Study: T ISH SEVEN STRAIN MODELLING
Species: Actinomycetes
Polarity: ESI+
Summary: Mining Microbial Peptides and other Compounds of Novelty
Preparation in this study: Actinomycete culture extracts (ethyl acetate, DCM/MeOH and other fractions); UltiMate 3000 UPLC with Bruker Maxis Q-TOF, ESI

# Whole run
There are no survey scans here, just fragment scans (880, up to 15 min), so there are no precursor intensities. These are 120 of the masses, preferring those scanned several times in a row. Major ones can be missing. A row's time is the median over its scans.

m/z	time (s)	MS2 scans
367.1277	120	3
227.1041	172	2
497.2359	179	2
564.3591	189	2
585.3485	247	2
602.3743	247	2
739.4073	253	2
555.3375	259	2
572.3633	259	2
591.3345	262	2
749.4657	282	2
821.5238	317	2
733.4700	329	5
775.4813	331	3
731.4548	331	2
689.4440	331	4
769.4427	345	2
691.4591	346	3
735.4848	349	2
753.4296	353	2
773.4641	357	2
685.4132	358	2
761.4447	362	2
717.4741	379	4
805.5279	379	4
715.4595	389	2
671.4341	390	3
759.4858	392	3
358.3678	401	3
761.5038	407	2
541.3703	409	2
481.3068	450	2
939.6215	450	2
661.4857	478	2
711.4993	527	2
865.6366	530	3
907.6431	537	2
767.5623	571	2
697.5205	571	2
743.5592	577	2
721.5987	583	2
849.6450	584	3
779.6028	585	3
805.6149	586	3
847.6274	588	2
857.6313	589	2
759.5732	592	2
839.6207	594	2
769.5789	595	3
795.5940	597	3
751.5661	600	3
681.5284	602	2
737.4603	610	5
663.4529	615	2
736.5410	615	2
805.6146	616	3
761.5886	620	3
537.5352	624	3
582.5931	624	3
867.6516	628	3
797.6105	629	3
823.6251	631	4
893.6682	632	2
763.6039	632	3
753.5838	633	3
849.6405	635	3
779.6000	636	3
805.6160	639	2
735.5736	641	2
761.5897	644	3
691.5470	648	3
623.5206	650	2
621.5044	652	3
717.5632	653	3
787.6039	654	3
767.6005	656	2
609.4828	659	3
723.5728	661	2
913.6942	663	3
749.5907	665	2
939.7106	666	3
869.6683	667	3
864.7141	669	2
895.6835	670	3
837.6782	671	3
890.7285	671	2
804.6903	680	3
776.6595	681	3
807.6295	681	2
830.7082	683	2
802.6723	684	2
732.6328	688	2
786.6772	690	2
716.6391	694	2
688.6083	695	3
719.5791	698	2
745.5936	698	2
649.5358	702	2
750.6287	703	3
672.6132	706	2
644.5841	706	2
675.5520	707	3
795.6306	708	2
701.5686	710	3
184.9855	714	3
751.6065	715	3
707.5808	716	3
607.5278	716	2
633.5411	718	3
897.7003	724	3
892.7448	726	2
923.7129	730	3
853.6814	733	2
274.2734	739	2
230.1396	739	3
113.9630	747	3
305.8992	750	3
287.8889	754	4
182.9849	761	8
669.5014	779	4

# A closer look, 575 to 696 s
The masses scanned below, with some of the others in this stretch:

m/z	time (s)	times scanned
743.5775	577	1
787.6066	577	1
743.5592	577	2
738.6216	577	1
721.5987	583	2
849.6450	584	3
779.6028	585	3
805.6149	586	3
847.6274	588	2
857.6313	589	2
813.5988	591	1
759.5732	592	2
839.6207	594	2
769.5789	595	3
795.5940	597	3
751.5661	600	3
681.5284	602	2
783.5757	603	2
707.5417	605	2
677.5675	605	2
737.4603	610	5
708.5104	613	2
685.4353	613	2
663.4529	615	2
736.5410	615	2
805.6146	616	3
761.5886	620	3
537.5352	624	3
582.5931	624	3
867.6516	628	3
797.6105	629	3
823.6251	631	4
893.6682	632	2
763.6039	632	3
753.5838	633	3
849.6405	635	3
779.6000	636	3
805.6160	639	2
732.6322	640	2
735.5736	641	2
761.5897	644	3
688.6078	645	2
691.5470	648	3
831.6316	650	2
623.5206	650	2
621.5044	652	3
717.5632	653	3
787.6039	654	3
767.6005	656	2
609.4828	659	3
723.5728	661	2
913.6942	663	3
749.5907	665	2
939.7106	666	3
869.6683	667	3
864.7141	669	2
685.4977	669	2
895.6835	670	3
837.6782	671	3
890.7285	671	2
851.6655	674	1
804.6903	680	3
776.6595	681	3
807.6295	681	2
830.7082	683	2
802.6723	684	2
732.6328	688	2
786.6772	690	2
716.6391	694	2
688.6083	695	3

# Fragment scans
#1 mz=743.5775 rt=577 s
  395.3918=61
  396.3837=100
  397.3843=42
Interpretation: Best ion formula, uncertain: C44H80NaO7+. This ion alone may not settle the call.

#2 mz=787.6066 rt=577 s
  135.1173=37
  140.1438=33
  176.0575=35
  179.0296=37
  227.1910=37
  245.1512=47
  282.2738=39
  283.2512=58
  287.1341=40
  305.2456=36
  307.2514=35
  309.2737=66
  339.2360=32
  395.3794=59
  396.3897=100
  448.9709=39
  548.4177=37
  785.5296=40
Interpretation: Low-mass fragments fit 140.1438 C9H18N+, 135.1173 C10H15+.

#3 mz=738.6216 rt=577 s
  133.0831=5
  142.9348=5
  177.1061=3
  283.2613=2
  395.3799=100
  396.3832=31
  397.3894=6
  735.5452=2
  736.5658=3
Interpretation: Best ion formula, uncertain: C42H85NNaO7+. This ion alone may not settle the call. Some main peaks are unassigned, so the spectrum may be mixed.

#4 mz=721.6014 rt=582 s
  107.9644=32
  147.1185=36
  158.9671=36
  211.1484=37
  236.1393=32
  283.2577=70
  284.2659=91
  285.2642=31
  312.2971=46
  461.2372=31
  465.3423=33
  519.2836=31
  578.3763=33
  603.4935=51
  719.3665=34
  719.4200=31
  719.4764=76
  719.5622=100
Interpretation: Best ion formula, uncertain: C44H81O7+. This scan alone may not settle the call.

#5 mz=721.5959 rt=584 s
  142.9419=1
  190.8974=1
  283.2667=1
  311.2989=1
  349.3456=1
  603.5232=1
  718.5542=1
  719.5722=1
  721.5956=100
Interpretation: Best ion formula, uncertain: C44H81O7+. This scan alone may not settle the call.

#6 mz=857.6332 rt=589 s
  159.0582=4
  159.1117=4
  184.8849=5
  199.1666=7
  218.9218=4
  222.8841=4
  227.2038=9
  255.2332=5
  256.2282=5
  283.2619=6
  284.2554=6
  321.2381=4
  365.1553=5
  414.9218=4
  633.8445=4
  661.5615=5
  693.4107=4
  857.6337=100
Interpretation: Best ion formula, uncertain: C48H89O12+.

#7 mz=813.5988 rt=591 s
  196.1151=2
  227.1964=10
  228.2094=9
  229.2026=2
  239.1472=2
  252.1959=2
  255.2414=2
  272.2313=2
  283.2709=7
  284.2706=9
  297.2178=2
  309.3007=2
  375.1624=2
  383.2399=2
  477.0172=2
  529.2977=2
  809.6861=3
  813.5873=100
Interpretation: No annotation.

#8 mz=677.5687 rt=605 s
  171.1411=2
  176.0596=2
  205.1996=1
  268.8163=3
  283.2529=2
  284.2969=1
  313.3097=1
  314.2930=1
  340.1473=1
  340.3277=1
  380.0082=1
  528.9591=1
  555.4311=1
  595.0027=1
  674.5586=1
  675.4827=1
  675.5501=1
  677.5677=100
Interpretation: Best ion formula, uncertain: C42H77O6+. This scan alone may not settle the call.

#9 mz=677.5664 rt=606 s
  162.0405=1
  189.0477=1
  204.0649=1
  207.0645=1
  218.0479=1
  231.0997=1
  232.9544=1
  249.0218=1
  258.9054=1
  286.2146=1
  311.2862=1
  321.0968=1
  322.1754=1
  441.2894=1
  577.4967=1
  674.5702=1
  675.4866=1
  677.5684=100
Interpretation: Best ion formula, uncertain: C42H77O6+. This scan alone may not settle the call.

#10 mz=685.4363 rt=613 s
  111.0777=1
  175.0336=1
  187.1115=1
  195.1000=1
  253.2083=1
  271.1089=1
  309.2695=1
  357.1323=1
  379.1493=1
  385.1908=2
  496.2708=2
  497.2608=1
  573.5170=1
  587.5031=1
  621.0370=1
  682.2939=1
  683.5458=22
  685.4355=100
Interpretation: Best ion formula, uncertain: C42H63NaO4P+. This ion alone may not settle the call.

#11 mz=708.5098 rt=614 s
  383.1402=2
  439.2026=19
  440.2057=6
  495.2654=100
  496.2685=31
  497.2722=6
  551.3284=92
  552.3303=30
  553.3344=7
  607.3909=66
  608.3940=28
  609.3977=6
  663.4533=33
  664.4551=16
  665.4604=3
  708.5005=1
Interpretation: Precursor loses C2H7N to 663.4533. Formula candidates: C37H76NO7P2+ 0.21.

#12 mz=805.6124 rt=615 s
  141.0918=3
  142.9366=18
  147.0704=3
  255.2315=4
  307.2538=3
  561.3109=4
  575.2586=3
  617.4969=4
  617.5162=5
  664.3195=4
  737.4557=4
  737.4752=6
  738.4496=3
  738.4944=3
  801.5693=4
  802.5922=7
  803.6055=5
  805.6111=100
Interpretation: Low-mass fragments fit 141.0918 C8H13O2+.

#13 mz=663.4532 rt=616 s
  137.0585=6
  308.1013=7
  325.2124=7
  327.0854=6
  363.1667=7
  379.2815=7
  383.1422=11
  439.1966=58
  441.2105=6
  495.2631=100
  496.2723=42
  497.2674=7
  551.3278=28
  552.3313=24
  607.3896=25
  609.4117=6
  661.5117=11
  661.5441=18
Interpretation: [M+H]+ of C42H63O4P, probably Tris(2,4-di-tert-butylphenyl)phosphate, CC(C)(C)c1ccc(OP(=O)(Oc2ccc(C(C)(C)C)cc2C(C)(C)C)Oc2ccc(C(C)(C)C)cc2C(C)(C)C)c(C(C)(C)C)c1. (p = 0.79). Class: Organic phosphoric acids and derivatives.
Ranked candidates for C42H63O4P [M+H]+: Tris(2,4-di-tert-butylphenyl)phosphate, CC(C)(C)c1ccc(OP(=O)(Oc2ccc(C(C)(C)C)cc2C(C)(C)C)Oc2ccc(C(C)(C)C)cc2C(C)(C)C)c(C(C)(C)C)c1, p=0.79; not listed, p=0.21
Annotated peaks: 607.3896 C38H56O4P+ (loss of C4H8); 551.3278 C34H48O4P+; 495.2631 C30H40O4P+; 383.1422 C22H24O4P+

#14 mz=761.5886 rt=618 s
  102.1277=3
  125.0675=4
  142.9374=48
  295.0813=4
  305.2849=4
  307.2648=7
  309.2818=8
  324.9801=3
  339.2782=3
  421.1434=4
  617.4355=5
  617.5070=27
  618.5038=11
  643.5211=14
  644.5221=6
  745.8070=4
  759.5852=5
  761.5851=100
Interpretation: Low-mass fragments fit 102.1277 C6H16N+.

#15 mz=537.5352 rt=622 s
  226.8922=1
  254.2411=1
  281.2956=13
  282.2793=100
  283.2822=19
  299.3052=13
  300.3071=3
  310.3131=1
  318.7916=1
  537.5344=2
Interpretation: [M+H]+ of C34H68N2O2; a weak lead is N-[2-(hexadecanoylamino)ethyl]hexadecanamide, CCCCCCCCCCCCCCCC(=O)NCCNC(=O)CCCCCCCCCCCCCCC or something close to it. (p = 0.68). Class: Fatty Acyls.
Annotated peaks: 537.5344 C34H69N2O2+ precursor; 299.3052 C18H39N2O+; 282.2793 C18H36NO+; 281.2956 C18H37N2+

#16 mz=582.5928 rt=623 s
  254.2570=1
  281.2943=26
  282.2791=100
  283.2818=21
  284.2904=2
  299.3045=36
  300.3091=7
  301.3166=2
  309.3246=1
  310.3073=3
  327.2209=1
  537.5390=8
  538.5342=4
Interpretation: Likely N-[2-(hexadecanoylamino)ethyl]octadecanamide, CCCCCCCCCCCCCCCCCC(=O)NCCNC(=O)CCCCCCCCCCCCCCC or a close isomer (C36H72N2O2, [M+NH4]+). (p = 0.71).
Annotated peaks: 299.3045 C18H39N2O+; 282.2791 C18H36NO+; 281.2943 C18H37N2+

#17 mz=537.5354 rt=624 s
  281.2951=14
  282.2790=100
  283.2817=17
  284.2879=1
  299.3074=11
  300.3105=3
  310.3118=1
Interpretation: [M+H]+ of C34H68N2O2; a weak lead is N-[2-(hexadecanoylamino)ethyl]hexadecanamide, CCCCCCCCCCCCCCCC(=O)NCCNC(=O)CCCCCCCCCCCCCCC or something close to it. (p = 0.68). Class: Fatty Acyls.
Annotated peaks: 299.3074 C18H39N2O+; 282.2790 C18H36NO+; 281.2951 C18H37N2+

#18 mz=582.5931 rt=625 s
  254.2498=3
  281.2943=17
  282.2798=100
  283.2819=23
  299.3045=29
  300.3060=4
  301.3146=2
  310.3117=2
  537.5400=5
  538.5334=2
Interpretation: Likely N-[2-(hexadecanoylamino)ethyl]octadecanamide, CCCCCCCCCCCCCCCCCC(=O)NCCNC(=O)CCCCCCCCCCCCCCC or a close isomer (C36H72N2O2, [M+NH4]+). (p = 0.71).
Annotated peaks: 299.3045 C18H39N2O+; 282.2798 C18H36NO+; 281.2943 C18H37N2+

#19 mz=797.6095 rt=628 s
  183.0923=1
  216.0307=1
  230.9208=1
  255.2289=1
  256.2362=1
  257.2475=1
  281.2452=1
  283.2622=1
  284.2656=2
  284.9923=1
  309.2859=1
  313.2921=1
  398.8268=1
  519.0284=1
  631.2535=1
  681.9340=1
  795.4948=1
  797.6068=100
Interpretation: Best ion formula, uncertain: C44H86NaO10+. This ion alone may not settle the call.

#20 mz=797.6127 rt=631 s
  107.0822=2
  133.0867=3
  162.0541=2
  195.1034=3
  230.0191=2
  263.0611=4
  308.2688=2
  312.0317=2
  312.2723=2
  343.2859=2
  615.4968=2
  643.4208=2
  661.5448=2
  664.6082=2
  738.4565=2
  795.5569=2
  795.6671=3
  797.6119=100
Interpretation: Best ion formula, uncertain: C44H86NaO10+. This ion alone may not settle the call.

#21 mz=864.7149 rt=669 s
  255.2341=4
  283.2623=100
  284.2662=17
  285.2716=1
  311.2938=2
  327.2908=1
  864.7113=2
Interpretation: Best ion formula, uncertain: C55H94NO6+.
Annotated peaks: 864.7113 C55H94NO6+ precursor; 283.2623 C18H35O2+

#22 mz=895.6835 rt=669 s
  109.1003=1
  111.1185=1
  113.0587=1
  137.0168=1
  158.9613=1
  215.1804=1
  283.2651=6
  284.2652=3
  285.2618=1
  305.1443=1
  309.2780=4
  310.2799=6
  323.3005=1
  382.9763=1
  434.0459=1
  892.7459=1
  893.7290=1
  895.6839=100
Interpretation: Best ion formula, uncertain: C50H96NaO11+. This ion alone may not settle the call.

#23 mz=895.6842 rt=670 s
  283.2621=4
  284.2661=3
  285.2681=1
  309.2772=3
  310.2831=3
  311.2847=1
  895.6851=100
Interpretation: Best ion formula, uncertain: C50H96NaO11+. This ion alone may not settle the call. (p = 0.69).
Annotated peaks: 895.6851 C50H96NaO11+ precursor; 283.2621 C18H35O2+

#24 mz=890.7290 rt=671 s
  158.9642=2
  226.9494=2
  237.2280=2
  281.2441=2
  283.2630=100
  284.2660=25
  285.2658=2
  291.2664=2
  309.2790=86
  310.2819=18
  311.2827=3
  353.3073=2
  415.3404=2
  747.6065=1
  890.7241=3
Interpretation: C50H100NO11+; most likely C50H96O11 as [M+NH4]+. No structure assigned. (p = 0.71).
Ranked candidates for C50H96O11 [M+NH4]+: CCCCCCCCC=CCCCCCCCC(=O)OCCOCCOCCOCCOCCOCCOCCOCCOC(=O)CCCCCCCCCCCCCCC (in silico), p=0.20; not listed, p=0.80
Annotated peaks: 890.7241 C50H100NO11+ precursor; 309.2790 C20H37O2+; 283.2630 C18H35O2+

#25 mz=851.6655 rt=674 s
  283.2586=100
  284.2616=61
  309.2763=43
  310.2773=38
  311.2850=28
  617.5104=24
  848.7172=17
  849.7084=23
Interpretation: Best ion formula, uncertain: C48H92NaO10+. This ion alone may not settle the call.

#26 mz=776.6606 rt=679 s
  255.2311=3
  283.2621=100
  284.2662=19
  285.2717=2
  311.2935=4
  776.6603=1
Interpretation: Best ion formula, uncertain: C44H90NO9+. (p = 0.66).
Ranked candidates for C44H86O9 [M+NH4]+: CCCCCCCCCCCCCCCC(=O)OCCOCCOCCOCCOCCOCCOC(=O)CCCCCCCCCCCCCCC, p=0.45; not listed, p=0.55
Annotated peaks: 776.6603 C44H90NO9+ precursor; 283.2621 C18H35O2+

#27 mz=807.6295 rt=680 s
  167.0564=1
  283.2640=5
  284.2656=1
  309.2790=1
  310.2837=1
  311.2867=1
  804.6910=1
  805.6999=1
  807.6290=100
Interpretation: Best ion formula, uncertain: C46H88NaO9+. This ion alone may not settle the call. (p = 0.69).
Annotated peaks: 807.6290 C46H88NaO9+ precursor; 309.2790 C20H37O2+; 283.2640 C18H35O2+

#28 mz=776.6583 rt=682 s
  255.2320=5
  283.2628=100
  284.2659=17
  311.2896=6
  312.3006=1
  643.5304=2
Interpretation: Best ion formula, uncertain: C44H90NO9+. (p = 0.66).
Ranked candidates for C44H86O9 [M+NH4]+: CCCCCCCCCCCCCCCC(=O)OCCOCCOCCOCCOCCOCCOC(=O)CCCCCCCCCCCCCCC, p=0.45; not listed, p=0.55
Annotated peaks: 283.2628 C18H35O2+; 255.2320 C16H31O2+

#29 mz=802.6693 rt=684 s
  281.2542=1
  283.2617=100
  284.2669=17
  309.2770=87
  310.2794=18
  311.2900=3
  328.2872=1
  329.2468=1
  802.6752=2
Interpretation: Best ion formula, uncertain: C46H92NO9+. This scan alone may not settle the call. (p = 0.66).
Ranked candidates for C46H88O9 [M+NH4]+: CCCCCCCCC=CCCCCCCCC(=O)OCCOCCOCCOCCOCCOCCOC(=O)CCCCCCCCCCCCCCC (in silico), p=0.12; not listed, p=0.88
Annotated peaks: 802.6752 C46H92NO9+ precursor; 309.2770 C20H37O2+; 283.2617 C18H35O2+

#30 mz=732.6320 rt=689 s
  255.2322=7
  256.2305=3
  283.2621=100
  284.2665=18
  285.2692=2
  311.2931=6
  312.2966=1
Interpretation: Best ion formula, uncertain: C42H86NO8+. (p = 0.66).
Annotated peaks: 311.2931 C20H39O2+; 283.2621 C18H35O2+; 255.2322 C16H31O2+

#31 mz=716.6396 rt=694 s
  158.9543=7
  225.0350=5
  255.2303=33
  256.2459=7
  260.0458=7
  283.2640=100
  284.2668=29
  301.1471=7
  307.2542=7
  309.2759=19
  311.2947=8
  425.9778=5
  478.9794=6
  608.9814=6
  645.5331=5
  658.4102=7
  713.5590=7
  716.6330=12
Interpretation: Best ion formula, uncertain: C42H86NO7+. (p = 0.59).
Annotated peaks: 716.6330 C42H86NO7+ precursor; 311.2947 C20H39O2+; 309.2759 C20H37O2+; 283.2640 C18H35O2+; 255.2303 C16H31O2+

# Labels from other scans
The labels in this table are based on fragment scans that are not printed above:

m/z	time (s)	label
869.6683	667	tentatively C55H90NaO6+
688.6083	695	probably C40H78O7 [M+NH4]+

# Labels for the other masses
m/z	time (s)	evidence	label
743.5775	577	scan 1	tentatively C44H80NaO7+
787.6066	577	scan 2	unknown
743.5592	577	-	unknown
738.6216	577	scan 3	tentatively C42H85NNaO7+ (the spectrum may be mixed)
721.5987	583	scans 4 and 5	tentatively C44H81O7+
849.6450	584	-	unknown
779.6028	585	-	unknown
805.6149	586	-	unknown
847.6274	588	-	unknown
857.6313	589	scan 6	tentatively C48H89O12+
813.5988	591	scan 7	unknown
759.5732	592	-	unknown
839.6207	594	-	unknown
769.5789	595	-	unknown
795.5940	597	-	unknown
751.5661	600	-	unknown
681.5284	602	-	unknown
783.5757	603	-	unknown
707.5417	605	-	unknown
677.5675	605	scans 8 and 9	tentatively C42H77O6+
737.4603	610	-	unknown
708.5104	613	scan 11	unknown
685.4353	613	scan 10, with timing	probably [M+Na]+ of the molecule that gives 663.4529 (likely Tris(2,4-di-tert-butylphenyl)phosphate), usually a lab contaminant
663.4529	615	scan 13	likely Tris(2,4-di-tert-butylphenyl)phosphate, C42H63O4P [M+H]+, usually a lab contaminant
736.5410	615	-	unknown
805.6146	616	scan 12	unknown
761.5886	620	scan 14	unknown
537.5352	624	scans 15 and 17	tentatively N-[2-(hexadecanoylamino)ethyl]hexadecanamide or an isomer, C34H68N2O2 [M+H]+, usually a lab contaminant
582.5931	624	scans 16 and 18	likely N-[2-(hexadecanoylamino)ethyl]octadecanamide or an isomer, C36H72N2O2 [M+NH4]+, usually a lab contaminant
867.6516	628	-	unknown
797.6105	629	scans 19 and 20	tentatively C44H86NaO10+
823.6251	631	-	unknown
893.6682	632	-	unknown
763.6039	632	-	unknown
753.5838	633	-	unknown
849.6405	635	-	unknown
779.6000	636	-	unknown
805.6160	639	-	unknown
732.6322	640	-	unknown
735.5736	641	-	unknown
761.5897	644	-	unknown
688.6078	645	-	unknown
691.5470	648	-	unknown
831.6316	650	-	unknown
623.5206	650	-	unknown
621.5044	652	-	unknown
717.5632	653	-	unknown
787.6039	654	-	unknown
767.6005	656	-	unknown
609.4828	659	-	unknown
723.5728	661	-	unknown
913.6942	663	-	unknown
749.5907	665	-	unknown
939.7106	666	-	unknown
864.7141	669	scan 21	tentatively C55H94NO6+
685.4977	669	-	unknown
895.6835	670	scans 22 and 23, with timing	probably [M+Na]+ of the molecule that gives 890.7285 (C50H96O11)
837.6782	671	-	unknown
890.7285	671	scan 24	probably C50H96O11 [M+NH4]+
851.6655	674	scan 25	tentatively C48H92NaO10+
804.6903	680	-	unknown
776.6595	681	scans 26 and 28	tentatively C44H90NO9+
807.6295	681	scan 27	tentatively C46H88NaO9+
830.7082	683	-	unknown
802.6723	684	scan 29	tentatively C46H92NO9+
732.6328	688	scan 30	tentatively C42H86NO8+
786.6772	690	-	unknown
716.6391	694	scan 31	tentatively C42H86NO7+

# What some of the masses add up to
- At 615 s, 2 masses probably come from one molecule, likely Tris(2,4-di-tert-butylphenyl)phosphate (C42H63O4P), usually a lab contaminant: 663.4529 [M+H]+ and 685.4353 [M+Na]+.
- At 671 s, 2 masses probably come from one molecule, C50H96O11: 890.7285 [M+NH4]+ and 895.6835 [M+Na]+.